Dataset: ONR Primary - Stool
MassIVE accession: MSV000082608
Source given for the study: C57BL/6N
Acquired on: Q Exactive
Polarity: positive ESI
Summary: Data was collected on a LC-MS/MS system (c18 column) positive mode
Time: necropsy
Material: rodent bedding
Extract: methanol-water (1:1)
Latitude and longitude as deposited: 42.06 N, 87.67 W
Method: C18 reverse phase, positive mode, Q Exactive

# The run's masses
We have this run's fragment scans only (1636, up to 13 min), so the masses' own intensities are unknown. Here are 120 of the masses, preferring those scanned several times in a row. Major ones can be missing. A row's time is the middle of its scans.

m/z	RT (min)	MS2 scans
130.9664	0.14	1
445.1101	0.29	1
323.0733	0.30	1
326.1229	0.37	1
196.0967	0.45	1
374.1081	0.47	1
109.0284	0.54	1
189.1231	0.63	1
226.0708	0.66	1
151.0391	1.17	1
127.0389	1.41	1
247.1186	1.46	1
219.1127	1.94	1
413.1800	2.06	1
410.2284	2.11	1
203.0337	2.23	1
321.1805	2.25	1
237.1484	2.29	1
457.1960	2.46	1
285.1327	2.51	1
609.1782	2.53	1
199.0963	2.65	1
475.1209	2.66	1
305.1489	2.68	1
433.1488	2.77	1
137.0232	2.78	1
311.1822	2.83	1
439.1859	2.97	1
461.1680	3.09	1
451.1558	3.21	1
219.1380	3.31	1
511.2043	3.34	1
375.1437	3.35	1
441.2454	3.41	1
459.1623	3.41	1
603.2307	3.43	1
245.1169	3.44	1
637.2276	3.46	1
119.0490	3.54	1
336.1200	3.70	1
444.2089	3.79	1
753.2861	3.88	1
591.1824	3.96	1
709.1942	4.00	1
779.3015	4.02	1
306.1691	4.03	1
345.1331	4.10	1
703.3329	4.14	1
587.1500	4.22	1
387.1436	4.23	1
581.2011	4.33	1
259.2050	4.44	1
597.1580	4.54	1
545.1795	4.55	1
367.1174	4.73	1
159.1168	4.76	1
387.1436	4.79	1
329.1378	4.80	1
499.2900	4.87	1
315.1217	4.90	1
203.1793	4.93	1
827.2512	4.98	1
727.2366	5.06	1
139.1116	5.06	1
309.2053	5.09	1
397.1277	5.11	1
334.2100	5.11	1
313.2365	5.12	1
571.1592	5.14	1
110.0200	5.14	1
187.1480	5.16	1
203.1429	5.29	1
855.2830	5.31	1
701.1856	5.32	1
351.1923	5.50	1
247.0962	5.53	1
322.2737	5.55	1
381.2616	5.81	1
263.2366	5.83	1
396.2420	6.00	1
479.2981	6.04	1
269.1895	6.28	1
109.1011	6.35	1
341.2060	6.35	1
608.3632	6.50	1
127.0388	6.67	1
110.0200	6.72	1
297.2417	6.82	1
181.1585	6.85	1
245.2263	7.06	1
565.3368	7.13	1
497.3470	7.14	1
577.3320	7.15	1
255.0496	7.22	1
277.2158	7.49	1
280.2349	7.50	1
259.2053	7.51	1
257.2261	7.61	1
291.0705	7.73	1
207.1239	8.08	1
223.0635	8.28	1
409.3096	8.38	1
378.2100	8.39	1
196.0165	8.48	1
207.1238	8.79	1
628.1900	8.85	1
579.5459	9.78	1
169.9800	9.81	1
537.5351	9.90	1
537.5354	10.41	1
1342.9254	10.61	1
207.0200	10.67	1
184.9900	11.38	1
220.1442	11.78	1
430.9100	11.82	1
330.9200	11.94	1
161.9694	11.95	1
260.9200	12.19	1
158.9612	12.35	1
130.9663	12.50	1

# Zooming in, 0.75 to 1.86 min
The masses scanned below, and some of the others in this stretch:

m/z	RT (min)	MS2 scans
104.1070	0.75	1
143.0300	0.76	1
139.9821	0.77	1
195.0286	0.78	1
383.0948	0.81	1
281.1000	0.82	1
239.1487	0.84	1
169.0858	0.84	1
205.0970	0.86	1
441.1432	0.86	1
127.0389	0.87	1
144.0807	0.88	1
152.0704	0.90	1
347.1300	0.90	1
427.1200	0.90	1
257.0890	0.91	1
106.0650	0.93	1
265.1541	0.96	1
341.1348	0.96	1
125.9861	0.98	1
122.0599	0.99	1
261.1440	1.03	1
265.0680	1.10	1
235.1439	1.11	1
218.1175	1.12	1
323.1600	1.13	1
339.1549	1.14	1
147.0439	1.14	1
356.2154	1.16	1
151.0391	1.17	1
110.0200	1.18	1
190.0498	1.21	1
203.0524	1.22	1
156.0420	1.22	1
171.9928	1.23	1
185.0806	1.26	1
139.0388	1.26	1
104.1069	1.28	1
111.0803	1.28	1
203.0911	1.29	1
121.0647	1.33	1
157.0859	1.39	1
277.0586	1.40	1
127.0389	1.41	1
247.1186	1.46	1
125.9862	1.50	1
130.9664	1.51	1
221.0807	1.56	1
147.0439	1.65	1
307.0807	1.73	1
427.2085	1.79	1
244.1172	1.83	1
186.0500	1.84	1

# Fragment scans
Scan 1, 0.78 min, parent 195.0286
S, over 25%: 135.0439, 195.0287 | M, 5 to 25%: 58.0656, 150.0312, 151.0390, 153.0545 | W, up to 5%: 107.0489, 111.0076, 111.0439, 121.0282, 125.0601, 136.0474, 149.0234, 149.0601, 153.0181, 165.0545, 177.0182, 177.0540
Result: The ion is C9H7O5+.
Peak formulas, by exact mass: 107.0489 C7H7O+ (loss of C2O4); 111.0076 C5H3O3+ (loss of C4H4O2); 111.0439 C6H7O2+ (loss of C3O3); 121.0282 C7H5O2+ (loss of C2H2O3); 149.0234 C8H5O3+ (loss of CH2O2); 150.0312 C8H6O3+•; 151.0390 C8H7O3+ (loss of CO2); 153.0181 C7H5O4+ (loss of C2H2O); 177.0182 C9H5O4+ (loss of H2O); 195.0287 C9H7O5+ precursor
Possible structures for C9H6O5 [M+H]+ (probability): 4,6,7-trihydroxycoumarin, O=c1cc(O)c2cc(O)c(O)cc2o1 (0.19); 4,7,8-trihydroxychromen-2-one, O=c1cc(O)c2ccc(O)c(O)c2o1 (0.14); O=c1cc(O)oc2cc(O)cc(O)c12 (0.13); other (0.54)

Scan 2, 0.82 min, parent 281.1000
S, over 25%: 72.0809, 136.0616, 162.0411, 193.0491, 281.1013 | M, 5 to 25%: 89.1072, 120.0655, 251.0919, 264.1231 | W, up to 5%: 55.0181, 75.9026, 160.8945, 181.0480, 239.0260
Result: C10H13N6O4+; most likely C10H12N6O4 as [M+H]+. No structure assigned.
Peak formulas, by exact mass: 55.0181 C3H3O+; 72.0809 C4H10N+; 120.0655 C4H10NO3+ (loss of C6H3N5O); 136.0616 C5H6N5+ (loss of C5H7NO4); 162.0411 C6H4N5O+ (loss of C4H9NO3); 281.1013 C10H13N6O4+ precursor
Possible structures for C10H12N6O4 [M+H]+ (probability): 3-hydroxy-2-(7H-purin-6-ylcarbamoylamino)butanoic acid, CC(O)C(NC(=O)Nc1ncnc2nc[nH]c12)C(=O)O (0.37); other (0.63)

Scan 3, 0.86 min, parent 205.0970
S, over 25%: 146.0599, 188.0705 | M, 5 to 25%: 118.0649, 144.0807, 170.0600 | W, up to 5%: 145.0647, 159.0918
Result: Neutral formula C11H12N2O2 ([M+H]+); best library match Tryptophan, SMILES NC(Cc1c[nH]c2ccccc12)C(=O)O. The spectrum does not separate it from O=C(O)CNCc1c[nH]c2ccccc12. Belongs to Organoheterocyclic compounds / Indoles and derivatives.
Peak formulas, by exact mass: 118.0649 C8H8N+ (loss of C3H5NO2); 144.0807 C10H10N+ (loss of CH3NO2); 146.0599 C9H8NO+ (loss of C2H5NO); 159.0918 C10H11N2+ (loss of CH2O2); 170.0600 C11H8NO+ (loss of H2O + NH3); 188.0705 C11H10NO2+ (loss of NH3)

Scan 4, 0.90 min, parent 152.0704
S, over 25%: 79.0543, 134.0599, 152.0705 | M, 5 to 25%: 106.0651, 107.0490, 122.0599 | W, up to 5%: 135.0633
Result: The ion is C8H10NO2+.
Peak formulas, by exact mass: 79.0543 C6H7+ (loss of C2H3NO2); 106.0651 C7H8N+ (loss of CH2O2); 107.0490 C7H7O+ (loss of CH3NO); 122.0599 C7H8NO+ (loss of CH2O); 134.0599 C8H8NO+ (loss of H2O); 152.0705 C8H10NO2+ precursor

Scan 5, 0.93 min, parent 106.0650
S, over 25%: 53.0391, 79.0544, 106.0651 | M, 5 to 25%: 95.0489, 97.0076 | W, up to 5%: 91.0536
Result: The ion is C7H8N+. May be an in-source fragment.
Peak formulas, by exact mass: 53.0391 C4H5+ (loss of C3H3N); 79.0544 C6H7+ (loss of HCN); 106.0651 C7H8N+ precursor

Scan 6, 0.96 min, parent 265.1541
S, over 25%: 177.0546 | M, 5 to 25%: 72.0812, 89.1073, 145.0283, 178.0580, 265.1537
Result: Level 2: Feruloylputrescine | C14H20N2O3 | [M+H]+ | COc1cc(C=CC(=O)NCCCCN)ccc1O. Compound class: Cinnamic acids and derivatives.
Peak formulas, by exact mass: 72.0812 C4H10N+ (loss of C10H11NO3); 89.1073 C4H13N2+ (loss of C10H8O3); 145.0283 C9H5O2+; 177.0546 C10H9O3+ feruloyl acylium; 265.1537 C14H21N2O3+ precursor

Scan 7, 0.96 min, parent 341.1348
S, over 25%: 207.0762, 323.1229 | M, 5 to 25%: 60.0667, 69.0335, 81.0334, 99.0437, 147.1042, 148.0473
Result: C15H21N2O7+; most likely C15H20N2O7 as [M+H]+. No structure assigned.
Peak formulas, by exact mass: 69.0335 C4H5O+; 81.0334 C5H5O+; 99.0437 C5H7O2+; 207.0762 C10H11N2O3+ (loss of C5H10O4); 323.1229 C15H19N2O6+ (loss of H2O)

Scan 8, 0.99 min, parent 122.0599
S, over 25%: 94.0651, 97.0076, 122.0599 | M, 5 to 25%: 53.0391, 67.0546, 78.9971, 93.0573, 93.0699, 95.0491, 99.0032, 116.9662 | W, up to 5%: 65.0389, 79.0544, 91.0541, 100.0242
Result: The ion is C7H8NO+.
Peak formulas, by exact mass: 53.0391 C4H5+ (loss of C3H3NO); 65.0389 C5H5+ (loss of C2H3NO); 67.0546 C5H7+ (loss of C2HNO); 79.0544 C6H7+ (loss of HNCO); 94.0651 C6H8N+ (loss of CO); 95.0491 C6H7O+ (loss of HCN); 122.0599 C7H8NO+ precursor

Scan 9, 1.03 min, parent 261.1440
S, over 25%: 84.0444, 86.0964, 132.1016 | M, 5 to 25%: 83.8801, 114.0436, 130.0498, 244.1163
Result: Putatively gamma-Glutamylleucine (C11H20N2O5, [M+H]+): CC(C)CC(N=C(O)CCC(N)C(=O)O)C(=O)O Stereochemistry is not determined. Class: Organic acids and derivatives / Carboxylic acids and derivatives.
Peak formulas, by exact mass: 84.0444 C4H6NO+ (loss of C7H15NO4); 86.0964 C5H12N+ (loss of C6H9NO5); 130.0498 C5H8NO3+ (loss of C6H13NO2); 132.1016 C6H14NO2+ (loss of C5H7NO3)

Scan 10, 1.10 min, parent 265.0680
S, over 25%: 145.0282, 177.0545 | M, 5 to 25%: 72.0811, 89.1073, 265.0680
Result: C11H14NaO6+; most likely C11H14O6 as [M+Na]+. No structure assigned. Likely class: Organooxygen compounds. This ion alone may not settle the call.
Peak formulas, by exact mass: 145.0282 C9H5O2+; 177.0545 C10H9O3+; 265.0680 C11H14NaO6+ precursor

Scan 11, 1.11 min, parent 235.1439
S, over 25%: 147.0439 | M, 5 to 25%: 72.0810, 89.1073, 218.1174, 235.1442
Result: Level 3: C13H18N2O2 | [M+H]+ | Coumaroyl putrescin or isomer | c1(O)ccc(C=CC(=O)NCCCCN)cc1. (Phenylpropanoids and polyketides > Cinnamic acids and derivatives).
Peak formulas, by exact mass: 89.1073 C4H13N2+ (loss of C9H6O2); 147.0439 C9H7O2+ (loss of C4H12N2); 218.1174 C13H16NO2+ (loss of NH3); 235.1442 C13H19N2O2+ precursor

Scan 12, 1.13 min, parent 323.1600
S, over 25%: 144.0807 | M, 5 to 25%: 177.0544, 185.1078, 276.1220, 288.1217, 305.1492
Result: C16H23N2O5+; most likely C16H22N2O5 as [M+H]+. No structure assigned.
Peak formulas, by exact mass: 144.0807 C10H10N+ (loss of C6H13NO5); 177.0544 C10H9O3+ (loss of C6H14N2O2); 185.1078 C12H13N2+ (loss of C4H10O5); 276.1220 C15H18NO4+ (loss of CH5NO); 288.1217 C16H18NO4+ (loss of H2O + NH3); 305.1492 C16H21N2O4+ (loss of H2O)
Possible structures for C16H22N2O5 [M+H]+ (probability): OCC1OC(O)C(NCCc2c[nH]c3ccccc23)C(O)C1O (in silico) (0.07); NCCc1cn(C2OC(CO)C(O)C(O)C2O)c2ccccc12 (0.06); OCC1OC(NCCc2c[nH]c3ccccc23)C(O)C(O)C1O (in silico) (0.03); other (0.84)

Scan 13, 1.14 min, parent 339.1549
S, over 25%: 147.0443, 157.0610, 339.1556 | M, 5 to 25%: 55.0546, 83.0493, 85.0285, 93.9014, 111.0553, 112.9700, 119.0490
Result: Tentative formulas, best first: C16H23N2O6+ 0.85. The first would be C16H22N2O6 as [M+H]+. If C16H23N2O6+: fragment formulas: 157.0610 C6H9N2O3+, 147.0443 C9H7O2+, 119.0490 C8H7O+, 111.0553 C5H7N2O+, 85.0285 C4H5O2+, 83.0493 C5H7O+, 55.0546 C4H7+.

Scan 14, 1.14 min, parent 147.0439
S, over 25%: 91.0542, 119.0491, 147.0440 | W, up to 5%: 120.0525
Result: The ion is C9H7O2+. May be an in-source fragment.
Peak formulas, by exact mass: 91.0542 C7H7+ (loss of C2O2); 119.0491 C8H7O+ (loss of CO); 147.0440 C9H7O2+ precursor

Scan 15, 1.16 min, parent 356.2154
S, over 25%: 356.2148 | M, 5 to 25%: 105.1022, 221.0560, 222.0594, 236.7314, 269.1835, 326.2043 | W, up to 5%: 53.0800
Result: Losses from the precursor: CH2O to 326.2043. Fragments with one fitting formula: 105.1022 C4H13N2O+.

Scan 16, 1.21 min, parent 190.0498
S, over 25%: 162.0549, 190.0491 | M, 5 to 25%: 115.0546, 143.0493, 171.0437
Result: C10H8NO3+; most likely C10H7NO3 as [M+H]+. No structure assigned.
Peak formulas, by exact mass: 115.0546 C9H7+ (loss of CHNO3); 162.0549 C9H8NO2+ (loss of CO); 190.0491 C10H8NO3+ precursor
Possible structures for C10H7NO3 [M+H]+ (probability): Kynurenic acid, O=C(O)c1cc(=O)c2ccccc2[nH]1 (0.34); 8-hydroxy-2-quinolinecarboxylic acid, O=C(O)c1ccc2cccc(O)c2n1 (0.07); other (0.59)

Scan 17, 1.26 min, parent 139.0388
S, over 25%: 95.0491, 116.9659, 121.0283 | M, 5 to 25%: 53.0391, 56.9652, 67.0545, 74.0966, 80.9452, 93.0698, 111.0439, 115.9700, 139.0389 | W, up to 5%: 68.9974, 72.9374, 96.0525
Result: C7H7O3+; most likely C7H6O3 as [M+H]+. No structure assigned. Likely class: Benzene and substituted derivatives.
Peak formulas, by exact mass: 53.0391 C4H5+ (loss of C3H2O3); 67.0545 C5H7+ (loss of C2O3); 68.9974 C3HO2+ (loss of C4H6O); 95.0491 C6H7O+ (loss of CO2); 111.0439 C6H7O2+ (loss of CO); 121.0283 C7H5O2+ (loss of H2O); 139.0389 C7H7O3+ precursor
Possible structures for C7H6O3 [M+H]+ (probability): 4-Hydroxybenzoic acid, O=C(O)c1ccc(O)cc1 (0.27); 3-oxocyclohexa-1,4-diene-1-carboxylic acid, O=C1C=CCC(C(=O)O)=C1 (0.20); other (0.53)

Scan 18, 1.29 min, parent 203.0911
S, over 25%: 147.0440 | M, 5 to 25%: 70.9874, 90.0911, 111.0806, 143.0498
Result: Tentative composition C9H15O5+. This ion alone may not settle the call.

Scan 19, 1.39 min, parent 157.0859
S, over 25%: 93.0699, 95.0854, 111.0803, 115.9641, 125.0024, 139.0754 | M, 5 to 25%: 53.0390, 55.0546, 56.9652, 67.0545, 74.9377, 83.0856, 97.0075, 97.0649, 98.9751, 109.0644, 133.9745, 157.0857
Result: The ion is C8H13O3+.
Peak formulas, by exact mass: 53.0390 C4H5+ (loss of C4H8O3); 55.0546 C4H7+ (loss of C4H6O3); 67.0545 C5H7+ (loss of C3H6O3); 83.0856 C6H11+ (loss of C2H2O3); 93.0699 C7H9+ (loss of CH2O2 + H2O); 95.0854 C7H11+ (loss of CH2O3); 97.0649 C6H9O+ (loss of C2H4O2); 109.0644 C7H9O+ (loss of CH4O2); 111.0803 C7H11O+ (loss of CH2O2); 139.0754 C8H11O2+ (loss of H2O); 157.0857 C8H13O3+ precursor

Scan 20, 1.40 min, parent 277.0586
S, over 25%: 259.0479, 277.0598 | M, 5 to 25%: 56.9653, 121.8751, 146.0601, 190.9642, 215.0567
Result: Tentative formulas, best first: C9H14N2O6P+ 0.21. Losses from the precursor: H2O to 259.0479.

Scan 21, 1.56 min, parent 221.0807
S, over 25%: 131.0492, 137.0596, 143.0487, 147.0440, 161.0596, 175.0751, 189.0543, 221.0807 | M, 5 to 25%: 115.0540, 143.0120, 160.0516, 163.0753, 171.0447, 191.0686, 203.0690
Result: The ion is C12H13O4+.
Peak formulas, by exact mass: 115.0540 C9H7+ (loss of C3H6O4); 131.0492 C9H7O+ (loss of C3H6O3); 137.0596 C8H9O2+ (loss of C4H4O2); 143.0487 C10H7O+ (loss of C2H6O3); 147.0440 C9H7O2+ (loss of C3H6O2); 161.0596 C10H9O2+ (loss of C2H4O2); 163.0753 C10H11O2+ (loss of C2H2O2); 171.0447 C11H7O2+; 175.0751 C11H11O2+ (loss of CH2O2); 189.0543 C11H9O3+ (loss of CH4O); 221.0807 C12H13O4+ precursor

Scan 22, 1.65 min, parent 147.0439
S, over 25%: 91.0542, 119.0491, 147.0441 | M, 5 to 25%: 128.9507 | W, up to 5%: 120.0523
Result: The ion is C9H7O2+.
Peak formulas, by exact mass: 91.0542 C7H7+ (loss of C2O2); 119.0491 C8H7O+ (loss of CO); 147.0441 C9H7O2+ precursor

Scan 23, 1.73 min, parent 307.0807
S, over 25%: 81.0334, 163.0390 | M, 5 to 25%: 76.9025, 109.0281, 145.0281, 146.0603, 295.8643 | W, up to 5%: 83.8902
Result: The ion is C15H15O7+.
Peak formulas, by exact mass: 81.0334 C5H5O+; 109.0281 C6H5O2+ (loss of C9H10O5); 145.0281 C9H5O2+ (loss of C6H10O5); 163.0390 C9H7O3+ (loss of C6H8O4)

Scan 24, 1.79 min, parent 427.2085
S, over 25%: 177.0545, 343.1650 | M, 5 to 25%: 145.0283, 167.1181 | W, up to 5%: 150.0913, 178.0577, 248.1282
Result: C20H31N2O8+; most likely C20H30N2O8 as [M+H]+. No structure assigned. Likely class: Cinnamic acids and derivatives.
Peak formulas, by exact mass: 145.0283 C9H5O2+; 150.0913 C9H12NO+; 167.1181 C9H15N2O+; 177.0545 C10H9O3+; 248.1282 C14H18NO3+ (loss of C6H13NO5); 343.1650 C19H23N2O4+
Possible structures for C20H30N2O8 [M+H]+ (probability): COc1cc(C=CC(=O)NCCCCNCC(=O)C(O)C(O)C(O)CO)ccc1O (in silico) (0.21); other (0.79)

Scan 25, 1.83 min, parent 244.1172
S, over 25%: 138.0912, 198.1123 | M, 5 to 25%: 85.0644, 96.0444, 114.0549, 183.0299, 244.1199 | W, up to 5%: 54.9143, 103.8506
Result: C11H18NO5+; most likely C11H17NO5 as [M+H]+. No structure assigned. Likely class: Carboxylic acids and derivatives.
Peak formulas, by exact mass: 85.0644 C5H9O+ (loss of C6H9NO4); 96.0444 C5H6NO+ (loss of C6H12O4); 114.0549 C5H8NO2+ (loss of C6H10O3); 138.0912 C8H12NO+ (loss of C3H6O4); 198.1123 C10H16NO3+ (loss of CH2O2); 244.1199 C11H18NO5+ precursor

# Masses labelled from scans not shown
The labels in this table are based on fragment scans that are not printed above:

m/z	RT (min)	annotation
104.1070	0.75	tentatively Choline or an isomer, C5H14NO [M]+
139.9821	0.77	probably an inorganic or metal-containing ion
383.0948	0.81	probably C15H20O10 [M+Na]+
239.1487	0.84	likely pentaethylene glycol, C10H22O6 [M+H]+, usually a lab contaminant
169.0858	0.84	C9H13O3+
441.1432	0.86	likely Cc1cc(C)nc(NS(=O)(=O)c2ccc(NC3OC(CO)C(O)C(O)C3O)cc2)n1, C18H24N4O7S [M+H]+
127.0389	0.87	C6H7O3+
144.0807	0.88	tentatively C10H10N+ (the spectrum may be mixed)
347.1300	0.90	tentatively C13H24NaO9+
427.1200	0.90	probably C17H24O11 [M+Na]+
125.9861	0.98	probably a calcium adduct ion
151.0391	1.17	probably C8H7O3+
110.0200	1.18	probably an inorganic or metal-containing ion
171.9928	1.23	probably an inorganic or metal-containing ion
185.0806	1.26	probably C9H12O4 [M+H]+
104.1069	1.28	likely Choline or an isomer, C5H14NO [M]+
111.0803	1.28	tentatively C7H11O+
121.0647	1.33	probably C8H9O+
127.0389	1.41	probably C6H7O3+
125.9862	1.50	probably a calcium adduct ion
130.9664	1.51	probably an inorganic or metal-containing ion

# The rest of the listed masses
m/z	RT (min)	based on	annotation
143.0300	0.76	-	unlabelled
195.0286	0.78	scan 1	C9H7O5+
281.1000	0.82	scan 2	probably C10H12N6O4 [M+H]+
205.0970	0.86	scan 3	putatively Tryptophan or an isomer, C11H12N2O2 [M+H]+
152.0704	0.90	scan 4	C8H10NO2+
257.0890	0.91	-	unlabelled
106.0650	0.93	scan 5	C7H8N+
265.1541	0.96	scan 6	putatively Feruloylputrescine, C14H20N2O3 [M+H]+
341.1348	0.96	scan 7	probably C15H20N2O7 [M+H]+
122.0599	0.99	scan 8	C7H8NO+
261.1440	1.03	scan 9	putatively gamma-Glutamylleucine or an isomer, C11H20N2O5 [M+H]+
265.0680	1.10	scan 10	probably C11H14O6 [M+Na]+
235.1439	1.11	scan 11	tentatively Coumaroyl putrescin or an isomer, C13H18N2O2 [M+H]+
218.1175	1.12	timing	probably [M+H-NH3]+ of the molecule that gives 235.1439 (tentatively Coumaroyl putrescin or an isomer)
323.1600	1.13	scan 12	probably C16H22N2O5 [M+H]+
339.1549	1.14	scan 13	unlabelled
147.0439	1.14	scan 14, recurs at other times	C9H7O2+ (perhaps background, or a peak's tail)
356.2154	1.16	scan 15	unlabelled
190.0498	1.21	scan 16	probably C10H7NO3 [M+H]+
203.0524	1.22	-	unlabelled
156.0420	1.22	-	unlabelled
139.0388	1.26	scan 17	probably C7H6O3 [M+H]+
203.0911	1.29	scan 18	tentatively C9H15O5+
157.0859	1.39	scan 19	C8H13O3+
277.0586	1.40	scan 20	unlabelled
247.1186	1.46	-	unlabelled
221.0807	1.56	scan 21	C12H13O4+
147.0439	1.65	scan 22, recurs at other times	C9H7O2+ (perhaps background, or a peak's tail)
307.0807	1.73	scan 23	C15H15O7+
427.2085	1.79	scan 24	probably C20H30N2O8 [M+H]+
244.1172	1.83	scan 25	probably C11H17NO5 [M+H]+
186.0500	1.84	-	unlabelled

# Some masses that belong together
- At 1.11 min, 2 masses probably come from one molecule, tentatively Coumaroyl putrescin or an isomer (C13H18N2O2): 235.1439 [M+H]+ and 218.1175 [M+H-NH3]+.